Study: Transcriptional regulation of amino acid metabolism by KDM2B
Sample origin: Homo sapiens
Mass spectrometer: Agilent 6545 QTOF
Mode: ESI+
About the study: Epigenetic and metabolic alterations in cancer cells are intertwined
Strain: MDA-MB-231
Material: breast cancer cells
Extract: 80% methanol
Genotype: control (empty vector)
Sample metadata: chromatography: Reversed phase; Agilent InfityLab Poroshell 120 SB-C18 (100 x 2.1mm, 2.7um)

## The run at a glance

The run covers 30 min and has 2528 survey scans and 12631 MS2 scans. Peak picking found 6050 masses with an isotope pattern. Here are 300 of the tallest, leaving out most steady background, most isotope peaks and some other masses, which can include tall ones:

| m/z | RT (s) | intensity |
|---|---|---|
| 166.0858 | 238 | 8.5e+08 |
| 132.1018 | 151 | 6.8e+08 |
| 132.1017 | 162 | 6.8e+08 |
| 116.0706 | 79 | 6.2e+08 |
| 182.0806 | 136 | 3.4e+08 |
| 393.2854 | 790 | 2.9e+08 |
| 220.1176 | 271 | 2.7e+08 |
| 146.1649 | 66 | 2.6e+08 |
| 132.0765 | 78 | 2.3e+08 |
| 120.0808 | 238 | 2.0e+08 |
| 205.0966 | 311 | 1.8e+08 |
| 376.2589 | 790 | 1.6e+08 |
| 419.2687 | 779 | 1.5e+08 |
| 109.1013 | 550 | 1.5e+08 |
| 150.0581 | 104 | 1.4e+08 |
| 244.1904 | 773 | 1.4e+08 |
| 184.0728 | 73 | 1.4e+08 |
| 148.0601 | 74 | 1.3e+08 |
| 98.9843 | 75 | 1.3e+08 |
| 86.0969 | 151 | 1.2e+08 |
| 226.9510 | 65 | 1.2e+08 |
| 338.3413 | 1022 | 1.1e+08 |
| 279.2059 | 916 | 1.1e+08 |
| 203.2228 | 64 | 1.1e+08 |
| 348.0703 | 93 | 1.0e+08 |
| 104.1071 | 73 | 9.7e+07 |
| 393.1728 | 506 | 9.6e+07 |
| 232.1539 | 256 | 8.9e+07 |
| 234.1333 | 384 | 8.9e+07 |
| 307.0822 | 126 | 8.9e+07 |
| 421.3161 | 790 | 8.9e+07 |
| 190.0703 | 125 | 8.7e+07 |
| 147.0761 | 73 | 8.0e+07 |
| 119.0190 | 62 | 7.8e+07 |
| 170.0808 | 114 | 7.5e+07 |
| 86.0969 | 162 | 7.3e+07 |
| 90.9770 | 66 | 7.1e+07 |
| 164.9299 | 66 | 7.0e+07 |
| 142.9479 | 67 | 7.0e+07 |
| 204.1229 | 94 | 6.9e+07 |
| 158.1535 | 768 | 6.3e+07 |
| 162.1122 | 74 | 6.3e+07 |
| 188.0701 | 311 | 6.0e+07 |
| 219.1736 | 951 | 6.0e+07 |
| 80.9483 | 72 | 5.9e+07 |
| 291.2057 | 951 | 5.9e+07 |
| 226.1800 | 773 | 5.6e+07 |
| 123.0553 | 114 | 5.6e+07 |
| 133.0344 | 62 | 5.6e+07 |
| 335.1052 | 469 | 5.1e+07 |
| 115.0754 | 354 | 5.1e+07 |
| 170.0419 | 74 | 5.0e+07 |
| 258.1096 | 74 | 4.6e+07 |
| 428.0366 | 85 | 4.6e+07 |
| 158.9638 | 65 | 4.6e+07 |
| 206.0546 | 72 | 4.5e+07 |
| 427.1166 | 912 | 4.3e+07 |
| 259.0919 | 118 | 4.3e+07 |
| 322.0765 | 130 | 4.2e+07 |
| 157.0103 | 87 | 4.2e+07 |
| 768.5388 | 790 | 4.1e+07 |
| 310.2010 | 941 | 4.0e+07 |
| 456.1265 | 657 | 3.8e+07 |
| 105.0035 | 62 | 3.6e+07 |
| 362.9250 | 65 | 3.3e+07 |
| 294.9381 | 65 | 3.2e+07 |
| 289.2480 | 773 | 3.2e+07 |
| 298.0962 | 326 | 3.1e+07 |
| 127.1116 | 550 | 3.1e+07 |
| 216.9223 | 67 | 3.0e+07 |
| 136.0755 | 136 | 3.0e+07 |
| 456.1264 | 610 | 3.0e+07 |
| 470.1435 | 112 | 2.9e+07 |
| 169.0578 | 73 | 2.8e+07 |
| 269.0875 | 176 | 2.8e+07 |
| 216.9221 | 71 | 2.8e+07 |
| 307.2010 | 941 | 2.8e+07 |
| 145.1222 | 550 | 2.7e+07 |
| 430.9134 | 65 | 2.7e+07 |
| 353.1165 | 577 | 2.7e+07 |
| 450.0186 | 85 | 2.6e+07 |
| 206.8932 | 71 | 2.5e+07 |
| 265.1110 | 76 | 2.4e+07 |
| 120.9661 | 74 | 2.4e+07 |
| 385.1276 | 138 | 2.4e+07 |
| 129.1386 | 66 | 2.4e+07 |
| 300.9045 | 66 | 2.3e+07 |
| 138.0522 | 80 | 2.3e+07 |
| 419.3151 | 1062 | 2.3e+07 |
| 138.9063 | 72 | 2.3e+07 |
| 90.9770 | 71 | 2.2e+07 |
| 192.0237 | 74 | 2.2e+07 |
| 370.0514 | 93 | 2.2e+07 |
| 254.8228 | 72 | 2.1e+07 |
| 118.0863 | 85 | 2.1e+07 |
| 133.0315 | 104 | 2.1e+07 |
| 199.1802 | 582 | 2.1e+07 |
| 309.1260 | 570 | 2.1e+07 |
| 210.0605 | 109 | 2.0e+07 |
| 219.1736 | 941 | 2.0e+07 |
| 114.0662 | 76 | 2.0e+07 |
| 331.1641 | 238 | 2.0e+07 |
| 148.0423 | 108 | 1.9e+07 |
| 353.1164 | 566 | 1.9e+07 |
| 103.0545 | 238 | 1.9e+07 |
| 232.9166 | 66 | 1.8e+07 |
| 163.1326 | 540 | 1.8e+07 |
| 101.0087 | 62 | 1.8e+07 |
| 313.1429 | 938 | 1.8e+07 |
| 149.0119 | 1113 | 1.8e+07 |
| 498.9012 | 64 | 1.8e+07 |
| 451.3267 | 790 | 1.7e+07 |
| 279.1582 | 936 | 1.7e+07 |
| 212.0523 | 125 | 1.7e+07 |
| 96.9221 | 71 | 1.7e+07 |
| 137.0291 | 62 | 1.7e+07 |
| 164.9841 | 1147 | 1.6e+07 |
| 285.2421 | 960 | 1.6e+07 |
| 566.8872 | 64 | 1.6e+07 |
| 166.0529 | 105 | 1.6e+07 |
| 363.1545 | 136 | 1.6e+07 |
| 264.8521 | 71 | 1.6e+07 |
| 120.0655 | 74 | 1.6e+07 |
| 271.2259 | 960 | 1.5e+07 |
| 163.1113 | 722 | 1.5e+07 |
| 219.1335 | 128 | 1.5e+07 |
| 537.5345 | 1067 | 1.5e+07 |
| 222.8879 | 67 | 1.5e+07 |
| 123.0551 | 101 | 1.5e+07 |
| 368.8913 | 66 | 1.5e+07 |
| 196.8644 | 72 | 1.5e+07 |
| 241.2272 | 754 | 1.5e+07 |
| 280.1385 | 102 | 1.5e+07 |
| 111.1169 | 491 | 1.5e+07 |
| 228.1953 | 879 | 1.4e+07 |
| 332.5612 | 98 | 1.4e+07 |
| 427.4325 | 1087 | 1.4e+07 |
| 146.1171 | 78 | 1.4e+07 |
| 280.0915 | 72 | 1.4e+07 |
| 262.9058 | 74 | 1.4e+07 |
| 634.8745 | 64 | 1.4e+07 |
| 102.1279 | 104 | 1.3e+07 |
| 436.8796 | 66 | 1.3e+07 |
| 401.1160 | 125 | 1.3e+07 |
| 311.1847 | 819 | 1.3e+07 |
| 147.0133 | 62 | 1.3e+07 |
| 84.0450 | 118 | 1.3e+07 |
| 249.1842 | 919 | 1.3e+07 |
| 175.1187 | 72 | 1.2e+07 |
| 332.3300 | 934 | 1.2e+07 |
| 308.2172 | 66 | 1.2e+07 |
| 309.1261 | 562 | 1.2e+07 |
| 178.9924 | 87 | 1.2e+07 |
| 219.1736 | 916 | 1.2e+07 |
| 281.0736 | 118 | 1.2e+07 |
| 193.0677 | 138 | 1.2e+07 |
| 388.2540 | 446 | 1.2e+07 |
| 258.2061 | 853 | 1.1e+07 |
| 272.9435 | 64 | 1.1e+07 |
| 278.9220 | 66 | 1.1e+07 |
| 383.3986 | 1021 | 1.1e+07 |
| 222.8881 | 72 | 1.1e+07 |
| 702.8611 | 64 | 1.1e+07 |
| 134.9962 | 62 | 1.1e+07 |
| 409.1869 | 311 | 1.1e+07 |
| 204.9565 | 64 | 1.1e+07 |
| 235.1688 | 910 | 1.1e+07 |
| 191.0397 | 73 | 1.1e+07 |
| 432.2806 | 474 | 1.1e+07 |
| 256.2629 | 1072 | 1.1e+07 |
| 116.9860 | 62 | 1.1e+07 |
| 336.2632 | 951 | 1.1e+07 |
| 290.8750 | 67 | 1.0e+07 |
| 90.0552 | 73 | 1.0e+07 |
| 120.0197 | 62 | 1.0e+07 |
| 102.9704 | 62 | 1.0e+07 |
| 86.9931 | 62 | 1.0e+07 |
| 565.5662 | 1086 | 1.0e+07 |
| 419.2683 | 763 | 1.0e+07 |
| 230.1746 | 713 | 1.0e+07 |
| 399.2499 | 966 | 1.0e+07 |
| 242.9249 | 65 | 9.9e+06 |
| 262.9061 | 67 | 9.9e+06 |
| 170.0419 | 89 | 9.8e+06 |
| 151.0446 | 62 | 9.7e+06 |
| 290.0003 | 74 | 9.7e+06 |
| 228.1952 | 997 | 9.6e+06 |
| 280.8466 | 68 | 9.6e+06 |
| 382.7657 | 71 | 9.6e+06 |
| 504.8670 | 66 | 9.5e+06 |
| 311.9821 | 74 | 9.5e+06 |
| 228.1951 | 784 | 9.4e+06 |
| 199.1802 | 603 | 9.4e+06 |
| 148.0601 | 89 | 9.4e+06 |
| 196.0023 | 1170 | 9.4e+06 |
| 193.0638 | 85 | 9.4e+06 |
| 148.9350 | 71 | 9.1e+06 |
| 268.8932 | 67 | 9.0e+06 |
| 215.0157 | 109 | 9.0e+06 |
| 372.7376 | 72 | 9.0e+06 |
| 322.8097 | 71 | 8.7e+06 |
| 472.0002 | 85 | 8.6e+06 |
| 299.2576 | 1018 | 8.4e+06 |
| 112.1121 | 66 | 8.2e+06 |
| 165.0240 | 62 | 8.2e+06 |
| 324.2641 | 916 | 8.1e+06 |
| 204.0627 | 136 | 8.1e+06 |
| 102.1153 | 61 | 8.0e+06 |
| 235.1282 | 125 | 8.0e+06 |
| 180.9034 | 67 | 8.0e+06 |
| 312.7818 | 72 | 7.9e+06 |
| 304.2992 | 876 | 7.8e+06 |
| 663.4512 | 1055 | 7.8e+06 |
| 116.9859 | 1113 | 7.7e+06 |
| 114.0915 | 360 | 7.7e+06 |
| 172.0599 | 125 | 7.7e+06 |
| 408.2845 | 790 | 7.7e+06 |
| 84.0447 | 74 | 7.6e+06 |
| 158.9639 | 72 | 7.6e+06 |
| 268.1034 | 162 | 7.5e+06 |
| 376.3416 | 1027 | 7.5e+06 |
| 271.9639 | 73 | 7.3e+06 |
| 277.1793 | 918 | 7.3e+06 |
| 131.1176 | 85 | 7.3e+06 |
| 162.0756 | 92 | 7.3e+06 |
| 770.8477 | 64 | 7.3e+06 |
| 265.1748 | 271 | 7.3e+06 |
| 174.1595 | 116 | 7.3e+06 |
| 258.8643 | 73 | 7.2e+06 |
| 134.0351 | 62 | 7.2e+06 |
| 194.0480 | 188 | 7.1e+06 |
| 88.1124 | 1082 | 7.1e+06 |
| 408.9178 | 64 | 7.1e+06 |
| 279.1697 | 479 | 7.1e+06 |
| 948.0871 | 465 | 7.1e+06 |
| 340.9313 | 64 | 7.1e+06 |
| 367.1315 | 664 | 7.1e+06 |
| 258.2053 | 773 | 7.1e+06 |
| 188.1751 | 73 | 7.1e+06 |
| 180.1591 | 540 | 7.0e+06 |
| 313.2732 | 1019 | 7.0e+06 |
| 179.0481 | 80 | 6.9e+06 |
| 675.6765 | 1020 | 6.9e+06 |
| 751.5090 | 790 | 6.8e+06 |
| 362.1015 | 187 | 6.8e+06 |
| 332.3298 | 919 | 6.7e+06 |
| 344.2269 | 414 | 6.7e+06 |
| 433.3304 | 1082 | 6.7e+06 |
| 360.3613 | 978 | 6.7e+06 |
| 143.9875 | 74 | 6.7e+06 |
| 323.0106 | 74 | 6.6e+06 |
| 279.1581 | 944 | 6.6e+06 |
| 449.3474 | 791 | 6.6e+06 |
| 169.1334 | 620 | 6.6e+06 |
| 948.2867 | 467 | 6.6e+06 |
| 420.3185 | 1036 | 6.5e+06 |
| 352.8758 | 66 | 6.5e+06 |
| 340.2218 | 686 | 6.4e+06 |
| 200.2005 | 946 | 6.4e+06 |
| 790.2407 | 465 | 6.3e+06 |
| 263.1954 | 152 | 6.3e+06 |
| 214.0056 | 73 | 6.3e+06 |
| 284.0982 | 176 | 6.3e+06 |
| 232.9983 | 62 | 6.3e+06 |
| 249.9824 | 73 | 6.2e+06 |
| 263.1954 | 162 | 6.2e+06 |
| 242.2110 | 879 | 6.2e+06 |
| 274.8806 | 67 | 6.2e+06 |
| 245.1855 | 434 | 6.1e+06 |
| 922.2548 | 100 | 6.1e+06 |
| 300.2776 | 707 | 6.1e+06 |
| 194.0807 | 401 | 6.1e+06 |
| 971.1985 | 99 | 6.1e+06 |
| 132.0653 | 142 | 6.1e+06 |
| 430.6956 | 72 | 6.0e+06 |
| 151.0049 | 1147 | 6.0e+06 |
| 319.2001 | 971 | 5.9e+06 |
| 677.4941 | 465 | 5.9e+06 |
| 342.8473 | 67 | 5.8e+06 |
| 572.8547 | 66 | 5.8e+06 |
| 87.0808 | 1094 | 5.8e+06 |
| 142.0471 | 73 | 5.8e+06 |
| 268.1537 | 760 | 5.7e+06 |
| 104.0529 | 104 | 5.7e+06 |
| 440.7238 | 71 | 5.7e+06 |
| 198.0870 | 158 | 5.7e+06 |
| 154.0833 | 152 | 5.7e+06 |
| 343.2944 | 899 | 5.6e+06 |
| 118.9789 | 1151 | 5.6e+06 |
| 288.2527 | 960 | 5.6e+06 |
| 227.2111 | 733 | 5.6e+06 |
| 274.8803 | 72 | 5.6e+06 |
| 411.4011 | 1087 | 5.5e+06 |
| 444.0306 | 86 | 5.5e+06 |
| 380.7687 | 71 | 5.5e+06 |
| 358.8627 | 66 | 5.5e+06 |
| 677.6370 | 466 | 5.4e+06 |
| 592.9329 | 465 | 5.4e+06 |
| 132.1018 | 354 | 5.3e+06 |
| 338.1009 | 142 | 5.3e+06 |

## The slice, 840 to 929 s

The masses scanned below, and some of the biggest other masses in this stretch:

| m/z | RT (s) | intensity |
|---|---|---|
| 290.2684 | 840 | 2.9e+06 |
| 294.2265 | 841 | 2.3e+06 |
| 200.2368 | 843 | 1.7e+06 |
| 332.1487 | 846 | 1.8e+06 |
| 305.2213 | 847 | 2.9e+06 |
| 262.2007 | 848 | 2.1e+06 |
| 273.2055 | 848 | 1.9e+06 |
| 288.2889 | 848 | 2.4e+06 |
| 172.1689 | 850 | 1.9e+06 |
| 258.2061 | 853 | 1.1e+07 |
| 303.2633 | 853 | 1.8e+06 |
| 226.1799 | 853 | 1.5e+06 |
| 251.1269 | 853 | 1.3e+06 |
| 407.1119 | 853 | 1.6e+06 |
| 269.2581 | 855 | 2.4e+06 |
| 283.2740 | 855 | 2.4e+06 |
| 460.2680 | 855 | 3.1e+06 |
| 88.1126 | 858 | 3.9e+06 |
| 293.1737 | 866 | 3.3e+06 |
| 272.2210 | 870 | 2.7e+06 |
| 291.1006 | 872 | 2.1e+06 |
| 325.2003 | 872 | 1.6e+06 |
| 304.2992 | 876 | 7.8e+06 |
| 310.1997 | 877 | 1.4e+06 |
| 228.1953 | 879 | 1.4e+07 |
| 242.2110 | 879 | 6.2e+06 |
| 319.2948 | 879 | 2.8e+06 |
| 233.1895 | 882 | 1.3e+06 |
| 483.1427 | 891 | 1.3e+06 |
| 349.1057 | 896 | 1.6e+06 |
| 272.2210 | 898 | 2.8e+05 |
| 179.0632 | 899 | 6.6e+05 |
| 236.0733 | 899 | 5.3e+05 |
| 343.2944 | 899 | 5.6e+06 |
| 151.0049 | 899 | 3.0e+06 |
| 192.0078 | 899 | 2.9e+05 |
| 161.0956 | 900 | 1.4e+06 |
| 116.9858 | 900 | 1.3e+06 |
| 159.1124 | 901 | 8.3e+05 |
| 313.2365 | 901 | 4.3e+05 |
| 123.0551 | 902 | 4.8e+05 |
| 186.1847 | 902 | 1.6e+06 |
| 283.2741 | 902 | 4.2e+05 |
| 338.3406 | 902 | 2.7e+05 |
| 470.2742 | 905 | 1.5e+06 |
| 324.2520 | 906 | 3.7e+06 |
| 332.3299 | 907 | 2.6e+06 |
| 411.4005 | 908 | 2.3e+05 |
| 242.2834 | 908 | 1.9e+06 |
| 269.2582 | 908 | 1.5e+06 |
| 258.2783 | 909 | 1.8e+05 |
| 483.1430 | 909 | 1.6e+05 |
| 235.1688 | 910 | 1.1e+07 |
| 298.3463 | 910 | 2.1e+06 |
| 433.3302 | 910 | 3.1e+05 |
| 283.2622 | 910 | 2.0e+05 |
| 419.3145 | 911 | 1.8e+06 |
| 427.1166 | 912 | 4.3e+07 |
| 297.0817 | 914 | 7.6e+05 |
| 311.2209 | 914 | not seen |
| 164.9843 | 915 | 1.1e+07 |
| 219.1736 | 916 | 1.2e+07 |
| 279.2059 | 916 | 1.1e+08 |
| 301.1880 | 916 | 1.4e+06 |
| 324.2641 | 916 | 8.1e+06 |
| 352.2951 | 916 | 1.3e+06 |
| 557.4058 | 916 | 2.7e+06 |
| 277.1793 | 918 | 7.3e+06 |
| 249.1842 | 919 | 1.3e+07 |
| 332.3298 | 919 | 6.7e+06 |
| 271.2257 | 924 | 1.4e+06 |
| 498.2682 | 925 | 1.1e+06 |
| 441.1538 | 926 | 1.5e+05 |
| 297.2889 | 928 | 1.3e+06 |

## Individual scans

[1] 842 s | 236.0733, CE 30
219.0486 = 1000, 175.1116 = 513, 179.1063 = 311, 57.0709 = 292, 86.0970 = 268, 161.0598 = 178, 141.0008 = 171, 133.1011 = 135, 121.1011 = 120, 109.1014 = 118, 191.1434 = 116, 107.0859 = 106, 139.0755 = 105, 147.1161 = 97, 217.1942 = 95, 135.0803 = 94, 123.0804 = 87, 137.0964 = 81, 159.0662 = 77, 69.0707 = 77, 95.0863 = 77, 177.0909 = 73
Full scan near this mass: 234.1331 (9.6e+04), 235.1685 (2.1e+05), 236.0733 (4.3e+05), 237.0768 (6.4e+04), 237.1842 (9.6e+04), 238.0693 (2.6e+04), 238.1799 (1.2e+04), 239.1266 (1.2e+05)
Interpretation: Best ion formula, uncertain: C12H14NO2S+. A better scan would help confirm this. Confidence 0.76.
Fragment ions: m/z 57.0709 C4H9+ (loss of C8H5NO2S) | m/z 69.0707 C5H9+ (loss of C7H5NO2S) | m/z 95.0863 C7H11+ (loss of C5H3NO2S) | m/z 107.0859 C8H11+ (loss of C4H3NO2S) | m/z 121.1011 C9H13+ (loss of C3HNO2S) | m/z 123.0804 C8H11O+ (loss of C4H3NOS) | m/z 133.1011 C10H13+ (loss of C2HNO2S) | m/z 135.0803 C9H11O+ (loss of C3H3NOS) | m/z 137.0964 C9H13O+ (loss of C3HNOS) | m/z 139.0755 C8H11O2+ (loss of C4H3NS) | m/z 141.0008 C6H5O2S+ (loss of C6H9N) | m/z 161.0598 C10H9O2+ (loss of C2H5NS) | m/z 177.0909 C11H13O2+ (loss of CHNS) | m/z 219.0486 C12H11O2S+ (loss of NH3)
Ranked candidates for C12H10O2S [M+NH4]+: Diphenylsulfone, O=S(=O)(c1ccccc1)c1ccccc1, p=0.16 | not listed, p=0.84

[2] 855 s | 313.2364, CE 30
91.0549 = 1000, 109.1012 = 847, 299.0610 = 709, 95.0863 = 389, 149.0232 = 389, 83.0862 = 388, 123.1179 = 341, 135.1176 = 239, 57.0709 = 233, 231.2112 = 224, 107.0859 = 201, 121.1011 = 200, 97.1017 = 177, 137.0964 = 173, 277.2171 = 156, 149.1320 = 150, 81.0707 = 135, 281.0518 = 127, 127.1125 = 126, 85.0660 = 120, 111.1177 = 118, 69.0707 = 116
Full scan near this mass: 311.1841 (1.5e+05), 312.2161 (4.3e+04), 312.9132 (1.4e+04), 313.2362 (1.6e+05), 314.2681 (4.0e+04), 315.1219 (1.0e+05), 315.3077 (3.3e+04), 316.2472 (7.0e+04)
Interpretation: Precursor loses 2 H2O to 277.2171. Small ions: 137.0964 C9H13O+, 135.1176 C10H15+, 127.1125 C8H15O+, 121.1011 C9H13+, 111.1177 C8H15+, 109.1012 C8H13+, 107.0859 C8H11+, 97.1017 C7H13+, 95.0863 C7H11+, 91.0549 C7H7+, 83.0862 C6H11+, 81.0707 C6H9+, 69.0707 C5H9+. Possible markers: 91.0549 (benzyl or tropylium). Formula: undetermined. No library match.

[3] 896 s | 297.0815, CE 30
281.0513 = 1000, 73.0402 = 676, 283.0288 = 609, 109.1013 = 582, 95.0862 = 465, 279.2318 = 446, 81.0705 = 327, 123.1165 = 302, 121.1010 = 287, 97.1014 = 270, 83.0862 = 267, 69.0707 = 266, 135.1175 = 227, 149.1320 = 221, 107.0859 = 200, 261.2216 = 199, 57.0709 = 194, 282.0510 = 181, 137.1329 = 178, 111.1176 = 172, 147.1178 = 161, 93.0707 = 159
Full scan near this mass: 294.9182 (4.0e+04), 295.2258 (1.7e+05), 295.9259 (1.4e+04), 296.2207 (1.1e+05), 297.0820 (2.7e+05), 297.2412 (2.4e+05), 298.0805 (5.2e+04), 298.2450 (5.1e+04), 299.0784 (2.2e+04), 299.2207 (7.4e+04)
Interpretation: Small ions: 147.1178 C11H15+, 135.1175 C10H15+, 111.1176 C8H15+, 107.0859 C8H11+, 95.0862 C7H11+, 93.0707 C7H9+, 83.0862 C6H11+, 81.0705 C6H9+, 73.0402 C2H5N2O+, 69.0707 C5H9+. Formula: undetermined. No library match.

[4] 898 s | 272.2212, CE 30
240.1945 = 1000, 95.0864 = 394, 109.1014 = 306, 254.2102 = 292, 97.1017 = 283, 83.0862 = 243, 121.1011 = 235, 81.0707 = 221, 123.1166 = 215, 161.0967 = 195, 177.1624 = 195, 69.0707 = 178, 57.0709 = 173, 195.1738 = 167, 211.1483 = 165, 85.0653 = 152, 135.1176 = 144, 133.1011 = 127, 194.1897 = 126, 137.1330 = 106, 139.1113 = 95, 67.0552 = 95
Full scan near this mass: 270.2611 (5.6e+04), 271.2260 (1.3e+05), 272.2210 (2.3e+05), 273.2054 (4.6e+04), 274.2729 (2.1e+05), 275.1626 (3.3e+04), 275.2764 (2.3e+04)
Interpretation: Ion C15H30NO3+, likely [M+NH4]+ of C15H26O3; structure open. Confidence 0.90.
Fragment ions: m/z 57.0709 C4H9+ | m/z 67.0552 C5H7+ | m/z 69.0707 C5H9+ | m/z 81.0707 C6H9+ (loss of C9H21NO3) | m/z 83.0862 C6H11+ (loss of C9H19NO3) | m/z 85.0653 C5H9O+ (loss of C10H21NO2) | m/z 95.0864 C7H11+ (loss of C8H19NO3) | m/z 97.1017 C7H13+ (loss of C8H17NO3) | m/z 109.1014 C8H13+ (loss of C7H17NO3) | m/z 121.1011 C9H13+ | m/z 123.1166 C9H15+ (loss of C6H15NO3) | m/z 133.1011 C10H13+ | m/z 135.1176 C10H15+ | m/z 137.1330 C10H17+ (loss of C5H13NO3) | m/z 139.1113 C9H15O+ (loss of C6H15NO2)

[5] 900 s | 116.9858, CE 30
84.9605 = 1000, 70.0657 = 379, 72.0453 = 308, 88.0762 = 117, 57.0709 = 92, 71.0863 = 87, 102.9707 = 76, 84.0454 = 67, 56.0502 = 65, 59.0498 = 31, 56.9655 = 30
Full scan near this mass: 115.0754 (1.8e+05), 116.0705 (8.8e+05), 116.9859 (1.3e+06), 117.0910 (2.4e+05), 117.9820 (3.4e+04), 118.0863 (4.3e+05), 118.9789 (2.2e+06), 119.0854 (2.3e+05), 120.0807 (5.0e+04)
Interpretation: Precursor loses CH4O to 84.9605. Formula: undetermined. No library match.

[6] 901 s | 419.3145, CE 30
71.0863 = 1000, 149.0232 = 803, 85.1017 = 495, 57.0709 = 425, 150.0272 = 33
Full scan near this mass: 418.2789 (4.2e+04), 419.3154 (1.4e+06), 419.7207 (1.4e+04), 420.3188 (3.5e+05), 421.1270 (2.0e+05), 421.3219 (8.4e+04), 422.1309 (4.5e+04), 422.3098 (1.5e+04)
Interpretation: Small ions: 85.1017 C6H13+, 71.0863 C5H11+. Formula: undetermined. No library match.

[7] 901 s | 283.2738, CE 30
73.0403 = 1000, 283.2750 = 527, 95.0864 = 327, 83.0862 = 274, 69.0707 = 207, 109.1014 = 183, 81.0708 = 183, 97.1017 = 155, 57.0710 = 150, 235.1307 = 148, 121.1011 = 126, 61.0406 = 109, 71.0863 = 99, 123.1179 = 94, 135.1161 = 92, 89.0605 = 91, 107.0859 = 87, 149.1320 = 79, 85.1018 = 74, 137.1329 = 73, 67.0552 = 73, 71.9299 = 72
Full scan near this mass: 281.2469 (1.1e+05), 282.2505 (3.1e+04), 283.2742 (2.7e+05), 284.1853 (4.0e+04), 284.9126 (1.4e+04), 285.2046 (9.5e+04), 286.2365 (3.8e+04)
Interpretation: Ion C17H35N2O+, likely [M+H]+ of C17H34N2O; structure open. Confidence 0.80.
Fragment ions: m/z 57.0710 C4H9+ | m/z 67.0552 C5H7+ | m/z 69.0707 C5H9+ | m/z 71.0863 C5H11+ | m/z 73.0403 C2H5N2O+ | m/z 81.0708 C6H9+ | m/z 83.0862 C6H11+ | m/z 85.1018 C6H13+ (loss of C11H22N2O) | m/z 95.0864 C7H11+ (loss of C10H24N2O) | m/z 97.1017 C7H13+ (loss of C10H22N2O) | m/z 107.0859 C8H11+ | m/z 109.1014 C8H13+ (loss of C9H22N2O) | m/z 121.1011 C9H13+ | m/z 123.1179 C9H15+ (loss of C8H20N2O) | m/z 137.1329 C10H17+ (loss of C7H18N2O) | m/z 149.1320 C11H17+ | m/z 283.2750 C17H35N2O+ (precursor)
Ranked candidates for C17H34N2O [M+H]+: [(Z)-hexadec-7-enyl]urea, CCCCCCCCC=CCCCCCCNC(N)=O, p=0.46 | not listed, p=0.54

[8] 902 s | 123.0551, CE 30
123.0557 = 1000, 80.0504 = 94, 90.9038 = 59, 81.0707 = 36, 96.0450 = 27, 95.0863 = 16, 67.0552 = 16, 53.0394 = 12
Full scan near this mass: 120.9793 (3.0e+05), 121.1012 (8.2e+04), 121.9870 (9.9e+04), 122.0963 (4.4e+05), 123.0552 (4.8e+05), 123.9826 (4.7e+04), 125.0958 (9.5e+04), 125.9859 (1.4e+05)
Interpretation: [M+H]+ of C6H6N2O, probably Nicotinamide, NC(=O)c1cccnc1. Confidence 0.88.
Fragment ions: m/z 53.0394 C4H5+ (loss of C2H2N2O) | m/z 67.0552 C5H7+ (loss of CN2O) | m/z 80.0504 C5H6N+ (loss of HNCO) | m/z 96.0450 C5H6NO+ (loss of HCN) | m/z 123.0557 C6H7N2O+ (precursor)
Ranked candidates for C6H6N2O [M+H]+: Nicotinamide, NC(=O)c1cccnc1, p=0.88 | Isonicotinamide, NC(=O)c1ccncc1, p=0.06 | not listed, p=0.06

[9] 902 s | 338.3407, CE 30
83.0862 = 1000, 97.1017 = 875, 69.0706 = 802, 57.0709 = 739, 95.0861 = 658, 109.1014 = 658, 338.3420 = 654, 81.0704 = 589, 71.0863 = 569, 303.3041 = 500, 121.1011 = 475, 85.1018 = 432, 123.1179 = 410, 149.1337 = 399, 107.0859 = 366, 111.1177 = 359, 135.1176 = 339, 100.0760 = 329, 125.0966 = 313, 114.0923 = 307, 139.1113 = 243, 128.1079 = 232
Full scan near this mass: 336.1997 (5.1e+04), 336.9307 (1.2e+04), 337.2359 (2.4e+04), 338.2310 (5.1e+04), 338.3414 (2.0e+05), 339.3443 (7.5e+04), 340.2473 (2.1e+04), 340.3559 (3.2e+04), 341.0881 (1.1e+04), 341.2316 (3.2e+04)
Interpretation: Likely the lipid FA 22:1 amide (C22H43NO, [M+H]+). Confidence 0.84.
Fragment ions: m/z 57.0709 C4H9+ | m/z 69.0706 C5H9+ | m/z 71.0863 C5H11+ | m/z 81.0704 C6H9+ | m/z 83.0862 C6H11+ | m/z 85.1018 C6H13+ | m/z 95.0861 C7H11+ | m/z 97.1017 C7H13+ | m/z 100.0760 C5H10NO+ | m/z 107.0859 C8H11+ | m/z 109.1014 C8H13+ | m/z 111.1177 C8H15+ | m/z 114.0923 C6H12NO+ | m/z 121.1011 C9H13+ | m/z 123.1179 C9H15+ | m/z 125.0966 C8H13O+ | m/z 128.1079 C7H14NO+ | m/z 135.1176 C10H15+ | m/z 139.1113 C9H15O+ (loss of C13H29N) | m/z 149.1337 C11H17+ | m/z 338.3420 C22H44NO+ (precursor)

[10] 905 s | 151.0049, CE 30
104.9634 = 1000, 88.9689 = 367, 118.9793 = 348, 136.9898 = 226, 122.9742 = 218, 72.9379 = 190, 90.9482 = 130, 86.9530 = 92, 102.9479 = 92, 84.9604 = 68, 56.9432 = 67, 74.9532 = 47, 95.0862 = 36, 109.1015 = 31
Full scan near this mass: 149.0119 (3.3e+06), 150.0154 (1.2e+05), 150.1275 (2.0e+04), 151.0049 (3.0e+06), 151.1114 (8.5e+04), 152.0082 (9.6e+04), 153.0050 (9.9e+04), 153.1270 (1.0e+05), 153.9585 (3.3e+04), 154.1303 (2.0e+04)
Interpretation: Reads as inorganic or metal-containing ion. Confidence 0.80.

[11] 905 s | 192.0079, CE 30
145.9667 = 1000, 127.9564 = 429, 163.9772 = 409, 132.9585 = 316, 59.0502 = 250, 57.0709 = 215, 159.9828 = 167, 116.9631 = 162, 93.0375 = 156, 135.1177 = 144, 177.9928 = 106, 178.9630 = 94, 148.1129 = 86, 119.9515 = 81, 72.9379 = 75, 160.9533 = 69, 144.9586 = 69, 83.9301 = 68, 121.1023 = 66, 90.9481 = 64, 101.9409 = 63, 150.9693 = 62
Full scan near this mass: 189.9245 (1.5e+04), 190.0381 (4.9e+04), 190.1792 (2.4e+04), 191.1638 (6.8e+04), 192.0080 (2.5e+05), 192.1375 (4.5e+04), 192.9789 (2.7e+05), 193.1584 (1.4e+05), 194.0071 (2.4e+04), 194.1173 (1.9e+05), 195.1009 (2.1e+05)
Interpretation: Reads as inorganic or metal-containing ion. Confidence 0.80.

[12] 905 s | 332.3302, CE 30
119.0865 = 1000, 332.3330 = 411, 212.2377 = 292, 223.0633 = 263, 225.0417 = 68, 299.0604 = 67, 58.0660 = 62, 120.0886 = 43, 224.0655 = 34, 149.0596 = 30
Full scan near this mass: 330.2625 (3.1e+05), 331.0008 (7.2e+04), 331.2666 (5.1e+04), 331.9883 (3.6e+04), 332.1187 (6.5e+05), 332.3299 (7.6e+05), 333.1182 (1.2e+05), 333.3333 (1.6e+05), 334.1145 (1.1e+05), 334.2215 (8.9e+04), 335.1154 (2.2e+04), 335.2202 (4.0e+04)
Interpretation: Likely dodecyl-[(4-ethylphenyl)methyl]-dimethylazanium, CCCCCCCCCCCC[N+](C)(C)Cc1ccc(CC)cc1 or a close isomer (C23H42N, [M]+). Confidence 0.70. Class: Benzene and substituted derivatives. The spectrum may be mixed.
Fragment ions: m/z 58.0660 C3H8N+ | m/z 119.0865 C9H11+ | m/z 212.2377 C14H30N+ (loss of C9H12) | m/z 332.3330 C23H42N+ (precursor)

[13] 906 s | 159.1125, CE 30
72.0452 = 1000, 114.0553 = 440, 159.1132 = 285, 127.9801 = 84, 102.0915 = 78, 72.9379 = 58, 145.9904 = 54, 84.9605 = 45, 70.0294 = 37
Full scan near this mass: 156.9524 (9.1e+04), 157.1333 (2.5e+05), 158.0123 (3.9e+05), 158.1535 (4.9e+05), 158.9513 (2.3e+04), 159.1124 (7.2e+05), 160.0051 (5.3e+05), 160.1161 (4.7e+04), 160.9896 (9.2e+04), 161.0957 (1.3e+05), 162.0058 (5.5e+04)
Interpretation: [M+H]+ of C7H14N2O2; best candidate, uncertain: N,N-dimethylmorpholine-4-carboxamide, CN(C)C(=O)N1CCOCC1. Confidence 0.55.
Fragment ions: m/z 72.0452 C3H6NO+ (loss of C4H9NO) | m/z 102.0915 C5H12NO+ (loss of C2H3NO) | m/z 114.0553 C5H8NO2+ (loss of C2H7N) | m/z 159.1132 C7H15N2O2+ (precursor)
Ranked candidates for C7H14N2O2 [M+H]+: N,N-dimethylmorpholine-4-carboxamide, CN(C)C(=O)N1CCOCC1, p=0.55 | not listed, p=0.45

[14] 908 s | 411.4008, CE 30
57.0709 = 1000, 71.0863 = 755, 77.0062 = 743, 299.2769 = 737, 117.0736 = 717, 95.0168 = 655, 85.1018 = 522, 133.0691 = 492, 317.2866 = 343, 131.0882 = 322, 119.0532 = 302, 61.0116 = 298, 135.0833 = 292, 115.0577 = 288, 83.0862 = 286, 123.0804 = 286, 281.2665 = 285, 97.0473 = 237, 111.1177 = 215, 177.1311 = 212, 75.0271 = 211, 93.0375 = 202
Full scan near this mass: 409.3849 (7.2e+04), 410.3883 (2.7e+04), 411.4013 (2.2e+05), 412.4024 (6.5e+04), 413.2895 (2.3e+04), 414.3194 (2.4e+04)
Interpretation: Small ions: 111.1177 C8H15+, 85.1018 C6H13+, 83.0862 C6H11+, 71.0863 C5H11+. Formula: undetermined. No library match.

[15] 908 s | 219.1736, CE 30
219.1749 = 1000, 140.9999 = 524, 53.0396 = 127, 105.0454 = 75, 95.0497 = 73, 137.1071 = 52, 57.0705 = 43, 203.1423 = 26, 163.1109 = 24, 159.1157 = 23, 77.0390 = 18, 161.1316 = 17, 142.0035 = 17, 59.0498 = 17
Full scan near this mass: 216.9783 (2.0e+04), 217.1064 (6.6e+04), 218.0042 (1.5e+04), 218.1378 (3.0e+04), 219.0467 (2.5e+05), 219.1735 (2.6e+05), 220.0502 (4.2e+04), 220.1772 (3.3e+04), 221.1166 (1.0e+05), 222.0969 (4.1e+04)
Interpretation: Best ion formula, uncertain: C15H23O+.

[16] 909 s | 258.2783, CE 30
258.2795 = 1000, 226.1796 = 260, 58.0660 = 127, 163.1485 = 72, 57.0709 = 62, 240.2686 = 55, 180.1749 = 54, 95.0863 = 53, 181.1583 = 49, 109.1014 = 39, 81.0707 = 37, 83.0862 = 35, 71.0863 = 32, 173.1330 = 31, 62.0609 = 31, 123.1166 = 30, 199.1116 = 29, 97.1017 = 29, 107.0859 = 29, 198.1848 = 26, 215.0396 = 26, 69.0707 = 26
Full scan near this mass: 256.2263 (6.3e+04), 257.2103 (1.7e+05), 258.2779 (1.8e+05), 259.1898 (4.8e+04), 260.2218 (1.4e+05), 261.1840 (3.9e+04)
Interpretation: The ion is C16H36NO+.

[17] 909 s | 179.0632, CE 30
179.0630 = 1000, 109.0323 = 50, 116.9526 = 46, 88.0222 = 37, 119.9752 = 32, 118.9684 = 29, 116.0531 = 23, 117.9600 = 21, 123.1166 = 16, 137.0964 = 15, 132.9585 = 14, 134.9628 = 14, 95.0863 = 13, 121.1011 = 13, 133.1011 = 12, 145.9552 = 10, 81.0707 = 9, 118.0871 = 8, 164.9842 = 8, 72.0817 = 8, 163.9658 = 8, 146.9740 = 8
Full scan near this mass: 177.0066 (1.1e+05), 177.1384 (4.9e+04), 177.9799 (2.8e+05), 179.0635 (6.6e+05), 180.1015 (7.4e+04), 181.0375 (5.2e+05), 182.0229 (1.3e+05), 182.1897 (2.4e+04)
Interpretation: Small ions: 118.0871 C5H12NO2+. Formula: undetermined. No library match.

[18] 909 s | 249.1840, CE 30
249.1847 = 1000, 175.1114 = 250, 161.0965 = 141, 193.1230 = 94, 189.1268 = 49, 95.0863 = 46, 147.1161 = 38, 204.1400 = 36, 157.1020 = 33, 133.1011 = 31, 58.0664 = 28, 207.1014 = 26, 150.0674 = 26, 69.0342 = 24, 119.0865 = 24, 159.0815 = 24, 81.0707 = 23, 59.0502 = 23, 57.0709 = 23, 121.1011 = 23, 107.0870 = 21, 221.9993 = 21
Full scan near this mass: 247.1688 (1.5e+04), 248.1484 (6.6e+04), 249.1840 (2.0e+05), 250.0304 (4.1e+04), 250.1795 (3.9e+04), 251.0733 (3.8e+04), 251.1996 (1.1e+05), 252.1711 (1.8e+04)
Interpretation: [M+H]+ of C16H24O2, probably 3',5'-Bis(tert-butyl)-4'-hydroxyacetophenone, CC(=O)c1cc(C(C)(C)C)c(O)c(C(C)(C)C)c1. A better scan would help confirm this. Confidence 0.70.
Fragment ions: m/z 57.0709 C4H9+ (loss of C12H16O2) | m/z 59.0502 C3H7O+ (loss of C13H18O) | m/z 69.0342 C4H5O+ (loss of C12H20O) | m/z 81.0707 C6H9+ (loss of C10H16O2) | m/z 95.0863 C7H11+ (loss of C9H14O2) | m/z 119.0865 C9H11+ (loss of C7H14O2) | m/z 121.1011 C9H13+ (loss of C7H12O2) | m/z 133.1011 C10H13+ (loss of C6H12O2) | m/z 150.0674 C9H10O2+• | m/z 161.0965 C11H13O+ (loss of C5H12O) | m/z 175.1114 C12H15O+ (loss of C4H10O) | m/z 193.1230 C12H17O2+ (loss of C4H8) | m/z 249.1847 C16H25O2+ (precursor)
Ranked candidates for C16H24O2 [M+H]+: 3',5'-Bis(tert-butyl)-4'-hydroxyacetophenone, CC(=O)c1cc(C(C)(C)C)c(O)c(C(C)(C)C)c1, p=0.70 | 1-(3,5-ditert-butyl-2-hydroxyphenyl)ethanone, CC(=O)c1cc(C(C)(C)C)cc(C(C)(C)C)c1O, p=0.03 | 7-tert-butyl-2,2,8-trimethyl-3,4-dihydrochromen-6-ol, Cc1c2c(cc(O)c1C(C)(C)C)CCC(C)(C)O2, p=0.03 | not listed, p=0.24

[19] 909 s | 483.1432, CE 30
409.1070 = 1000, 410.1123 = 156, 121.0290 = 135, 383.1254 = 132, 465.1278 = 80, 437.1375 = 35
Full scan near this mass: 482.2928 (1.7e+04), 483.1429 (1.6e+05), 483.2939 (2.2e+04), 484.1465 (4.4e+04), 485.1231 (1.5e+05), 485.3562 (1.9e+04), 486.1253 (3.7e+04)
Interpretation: Tentative formulas, best first: C21H27N2O9S+, score 0.08. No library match.

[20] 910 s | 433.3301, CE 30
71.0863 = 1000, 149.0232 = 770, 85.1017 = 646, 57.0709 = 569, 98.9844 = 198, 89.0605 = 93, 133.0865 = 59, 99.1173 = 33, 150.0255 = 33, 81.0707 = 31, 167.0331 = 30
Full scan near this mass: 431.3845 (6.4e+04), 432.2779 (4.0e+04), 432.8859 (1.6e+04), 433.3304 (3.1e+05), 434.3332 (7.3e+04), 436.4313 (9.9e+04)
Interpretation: Ion C27H45O4+, likely [M+H]+ of C27H44O4; structure open. Confidence 0.91. Class: Benzene and substituted derivatives.
Fragment ions: m/z 57.0709 C4H9+ | m/z 71.0863 C5H11+ | m/z 85.1017 C6H13+ | m/z 149.0232 C8H5O3+
Ranked candidates for C27H44O4 [M+H]+: CC(C)CCCCCCCOC(=O)c1ccccc1C(=O)OCCCCCCC(C)C, p=0.14 | 2-O-decyl 1-O-nonyl benzene-1,2-dicarboxylate, CCCCCCCCCCOC(=O)c1ccccc1C(=O)OCCCCCCCCC, p=0.09 | not listed, p=0.77

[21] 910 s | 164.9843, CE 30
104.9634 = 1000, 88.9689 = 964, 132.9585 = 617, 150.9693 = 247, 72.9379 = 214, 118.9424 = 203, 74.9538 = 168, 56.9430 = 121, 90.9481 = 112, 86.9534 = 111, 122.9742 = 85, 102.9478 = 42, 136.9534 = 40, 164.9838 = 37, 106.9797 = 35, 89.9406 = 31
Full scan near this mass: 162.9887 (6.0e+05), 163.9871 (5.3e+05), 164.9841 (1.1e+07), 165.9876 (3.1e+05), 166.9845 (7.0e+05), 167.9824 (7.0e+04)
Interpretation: Reads as inorganic or metal-containing ion. Confidence 0.80.

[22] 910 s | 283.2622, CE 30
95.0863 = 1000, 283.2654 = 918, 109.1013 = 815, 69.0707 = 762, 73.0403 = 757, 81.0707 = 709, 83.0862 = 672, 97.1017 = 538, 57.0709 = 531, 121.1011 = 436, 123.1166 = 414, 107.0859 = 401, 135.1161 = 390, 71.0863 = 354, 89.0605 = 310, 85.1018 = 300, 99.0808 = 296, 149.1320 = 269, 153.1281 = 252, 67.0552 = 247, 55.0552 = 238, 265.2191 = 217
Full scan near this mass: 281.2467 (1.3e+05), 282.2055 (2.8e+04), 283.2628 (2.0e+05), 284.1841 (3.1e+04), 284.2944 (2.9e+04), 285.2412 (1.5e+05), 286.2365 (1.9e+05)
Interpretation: Ion C18H35O2+, likely [M+H]+ of C18H34O2; structure open. Confidence 0.78.
Fragment ions: m/z 55.0552 C4H7+ | m/z 57.0709 C4H9+ | m/z 67.0552 C5H7+ | m/z 69.0707 C5H9+ | m/z 71.0863 C5H11+ | m/z 81.0707 C6H9+ | m/z 83.0862 C6H11+ | m/z 85.1018 C6H13+ (loss of C12H22O2) | m/z 95.0863 C7H11+ (loss of C11H24O2) | m/z 97.1017 C7H13+ (loss of C11H22O2) | m/z 99.0808 C6H11O+ (loss of C12H24O) | m/z 107.0859 C8H11+ | m/z 109.1013 C8H13+ (loss of C10H22O2) | m/z 121.1011 C9H13+ | m/z 123.1166 C9H15+ (loss of C9H20O2) | m/z 149.1320 C11H17+ | m/z 153.1281 C10H17O+ (loss of C8H18O) | m/z 283.2654 C18H35O2+ (precursor)

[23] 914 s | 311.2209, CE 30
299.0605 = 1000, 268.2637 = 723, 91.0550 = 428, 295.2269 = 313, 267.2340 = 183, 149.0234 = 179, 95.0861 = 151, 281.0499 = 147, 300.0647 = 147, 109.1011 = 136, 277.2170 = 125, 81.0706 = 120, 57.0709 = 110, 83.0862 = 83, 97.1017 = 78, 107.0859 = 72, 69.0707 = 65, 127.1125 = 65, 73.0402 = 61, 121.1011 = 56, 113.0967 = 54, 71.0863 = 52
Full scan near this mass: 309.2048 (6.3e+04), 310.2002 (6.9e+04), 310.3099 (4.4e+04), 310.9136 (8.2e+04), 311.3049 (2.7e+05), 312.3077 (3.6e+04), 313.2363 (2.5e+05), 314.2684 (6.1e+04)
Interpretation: Small ions: 127.1125 C8H15O+, 121.1011 C9H13+, 113.0967 C7H13O+, 109.1011 C8H13+, 107.0859 C8H11+, 97.1017 C7H13+, 95.0861 C7H11+, 91.0550 C7H7+, 83.0862 C6H11+, 81.0706 C6H9+, 73.0402 C2H5N2O+, 71.0863 C5H11+, 69.0707 C5H9+. Possible markers: 91.0550 (benzyl or tropylium). Formula: undetermined. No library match.

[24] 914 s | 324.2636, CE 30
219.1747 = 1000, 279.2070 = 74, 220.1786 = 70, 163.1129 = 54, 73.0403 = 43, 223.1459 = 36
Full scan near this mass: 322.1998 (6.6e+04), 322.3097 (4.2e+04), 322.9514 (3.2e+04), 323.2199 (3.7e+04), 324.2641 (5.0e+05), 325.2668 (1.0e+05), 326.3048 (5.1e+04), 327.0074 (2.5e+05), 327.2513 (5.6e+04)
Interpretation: Best ion formula, uncertain: C18H34N3O2+. Confidence 0.69.
Fragment ions: m/z 73.0403 C2H5N2O+ | m/z 163.1129 C11H15O+ (loss of C7H19N3O) | m/z 219.1747 C15H23O+ (loss of C3H11N3O) | m/z 279.2070 C16H27N2O2+ (loss of C2H7N)

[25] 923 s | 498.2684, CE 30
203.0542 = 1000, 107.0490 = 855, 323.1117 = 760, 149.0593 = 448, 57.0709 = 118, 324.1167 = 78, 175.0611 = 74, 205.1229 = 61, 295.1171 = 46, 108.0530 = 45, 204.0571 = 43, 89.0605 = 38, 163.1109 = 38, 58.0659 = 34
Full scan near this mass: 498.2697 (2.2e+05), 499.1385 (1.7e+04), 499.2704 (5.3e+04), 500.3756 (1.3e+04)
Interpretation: Formula only (level 4): C24H34F3N5O3, [M+H]+.
Fragment ions: m/z 57.0709 C4H9+ | m/z 107.0490 C7H7O+ | m/z 149.0593 C9H9O2+ | m/z 203.0542 C7H6F3N4+ | m/z 205.1229 C13H17O2+ | m/z 295.1171 C14H14F3N4+ | m/z 323.1117 C15H14F3N4O+ (loss of C9H21NO2)

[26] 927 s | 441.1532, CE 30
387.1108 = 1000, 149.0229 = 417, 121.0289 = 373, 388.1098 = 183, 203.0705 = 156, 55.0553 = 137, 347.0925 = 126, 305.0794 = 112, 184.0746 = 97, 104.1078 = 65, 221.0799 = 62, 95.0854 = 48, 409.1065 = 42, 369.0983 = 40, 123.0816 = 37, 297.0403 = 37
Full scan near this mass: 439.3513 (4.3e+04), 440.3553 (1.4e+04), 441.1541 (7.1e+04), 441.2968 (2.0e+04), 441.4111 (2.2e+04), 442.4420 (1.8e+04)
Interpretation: Best ion formula, uncertain: C24H25O8+. This ion alone may not settle the call.

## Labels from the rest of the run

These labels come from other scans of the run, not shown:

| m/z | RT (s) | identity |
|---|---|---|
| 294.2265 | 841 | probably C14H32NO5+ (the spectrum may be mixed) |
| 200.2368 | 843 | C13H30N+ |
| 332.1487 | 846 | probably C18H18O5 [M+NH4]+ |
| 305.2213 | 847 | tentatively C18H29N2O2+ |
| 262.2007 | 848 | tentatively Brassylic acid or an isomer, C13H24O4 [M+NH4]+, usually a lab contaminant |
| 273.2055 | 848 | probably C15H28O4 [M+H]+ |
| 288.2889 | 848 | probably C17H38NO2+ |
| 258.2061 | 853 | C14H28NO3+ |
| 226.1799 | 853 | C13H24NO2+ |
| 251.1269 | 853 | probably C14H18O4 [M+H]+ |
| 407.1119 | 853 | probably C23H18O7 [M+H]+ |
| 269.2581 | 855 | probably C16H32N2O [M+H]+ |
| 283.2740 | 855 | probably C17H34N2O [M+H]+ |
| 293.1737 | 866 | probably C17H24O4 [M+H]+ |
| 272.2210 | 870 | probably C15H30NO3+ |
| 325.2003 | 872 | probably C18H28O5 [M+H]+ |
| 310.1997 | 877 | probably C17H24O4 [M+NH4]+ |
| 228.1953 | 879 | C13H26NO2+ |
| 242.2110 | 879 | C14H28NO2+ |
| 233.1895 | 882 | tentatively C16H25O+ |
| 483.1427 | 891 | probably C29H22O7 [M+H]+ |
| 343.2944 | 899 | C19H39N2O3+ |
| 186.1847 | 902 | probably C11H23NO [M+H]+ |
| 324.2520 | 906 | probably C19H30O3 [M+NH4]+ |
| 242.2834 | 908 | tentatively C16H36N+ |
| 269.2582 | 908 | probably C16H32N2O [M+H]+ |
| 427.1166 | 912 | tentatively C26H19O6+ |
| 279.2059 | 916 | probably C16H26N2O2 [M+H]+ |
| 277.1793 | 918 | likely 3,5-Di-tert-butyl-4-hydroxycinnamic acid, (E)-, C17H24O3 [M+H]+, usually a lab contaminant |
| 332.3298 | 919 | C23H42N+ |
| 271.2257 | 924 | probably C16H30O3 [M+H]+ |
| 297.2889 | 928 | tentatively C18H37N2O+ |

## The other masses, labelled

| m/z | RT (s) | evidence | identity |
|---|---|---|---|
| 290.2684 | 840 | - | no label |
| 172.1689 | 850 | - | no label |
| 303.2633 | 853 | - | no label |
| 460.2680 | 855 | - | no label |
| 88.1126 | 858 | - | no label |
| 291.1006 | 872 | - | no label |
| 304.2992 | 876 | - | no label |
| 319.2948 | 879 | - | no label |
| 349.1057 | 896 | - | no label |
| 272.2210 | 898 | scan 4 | probably C15H26O3 [M+NH4]+ |
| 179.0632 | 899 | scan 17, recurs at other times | no label (perhaps background, or a peak's tail) |
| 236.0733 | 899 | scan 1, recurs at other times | tentatively C12H14NO2S+ (perhaps background, or a peak's tail) |
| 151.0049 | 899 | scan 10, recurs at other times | probably an inorganic or metal-containing ion (perhaps background, or a peak's tail) |
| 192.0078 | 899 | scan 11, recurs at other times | probably an inorganic or metal-containing ion (perhaps background, or a peak's tail) |
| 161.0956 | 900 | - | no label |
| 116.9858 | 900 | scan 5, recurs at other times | no label (perhaps background, or a peak's tail) |
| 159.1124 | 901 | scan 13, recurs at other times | tentatively N,N-dimethylmorpholine-4-carboxamide, C7H14N2O2 [M+H]+ (perhaps background, or a peak's tail) |
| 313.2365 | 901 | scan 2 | no label |
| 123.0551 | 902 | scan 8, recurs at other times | likely Nicotinamide, C6H6N2O [M+H]+ (perhaps background, or a peak's tail) |
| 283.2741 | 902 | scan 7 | probably C17H34N2O [M+H]+ |
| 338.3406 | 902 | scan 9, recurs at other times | likely FA 22:1 amide, C22H43NO [M+H]+, usually a lab contaminant (perhaps background, or a peak's tail) |
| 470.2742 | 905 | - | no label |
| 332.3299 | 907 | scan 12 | likely dodecyl-[(4-ethylphenyl)methyl]-dimethylazanium or an isomer, C23H42N [M]+ (the spectrum may be mixed), usually a lab contaminant |
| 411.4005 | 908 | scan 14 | no label |
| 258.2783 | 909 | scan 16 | probably C16H36NO+ |
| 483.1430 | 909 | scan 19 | no label |
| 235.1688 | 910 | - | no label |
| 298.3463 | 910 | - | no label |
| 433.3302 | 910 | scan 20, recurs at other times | probably C27H44O4 [M+H]+ (perhaps background, or a peak's tail) |
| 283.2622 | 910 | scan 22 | probably C18H34O2 [M+H]+ |
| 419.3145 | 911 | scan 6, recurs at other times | no label (perhaps background, or a peak's tail) |
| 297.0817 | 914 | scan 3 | no label |
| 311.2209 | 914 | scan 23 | no label |
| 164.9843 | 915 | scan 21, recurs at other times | probably an inorganic or metal-containing ion (perhaps background, or a peak's tail) |
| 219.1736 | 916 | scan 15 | tentatively C15H23O+ |
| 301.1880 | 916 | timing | probably [M+Na]+ of the molecule that gives 279.2059 (C16H26N2O2) |
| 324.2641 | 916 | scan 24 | tentatively C18H34N3O2+ |
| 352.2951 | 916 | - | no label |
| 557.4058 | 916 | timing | probably [2M+H]+ of the molecule that gives 279.2059 (C16H26N2O2) |
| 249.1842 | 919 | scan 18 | likely 3',5'-Bis(tert-butyl)-4'-hydroxyacetophenone, C16H24O2 [M+H]+, usually a lab contaminant |
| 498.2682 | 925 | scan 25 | probably C24H34F3N5O3 [M+H]+ |
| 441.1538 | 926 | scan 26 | tentatively C24H25O8+ |

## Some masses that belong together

- At 916 s, 3 masses probably come from one molecule, C16H26N2O2: 279.2059 [M+H]+, 301.1880 [M+Na]+ and 557.4058 [2M+H]+.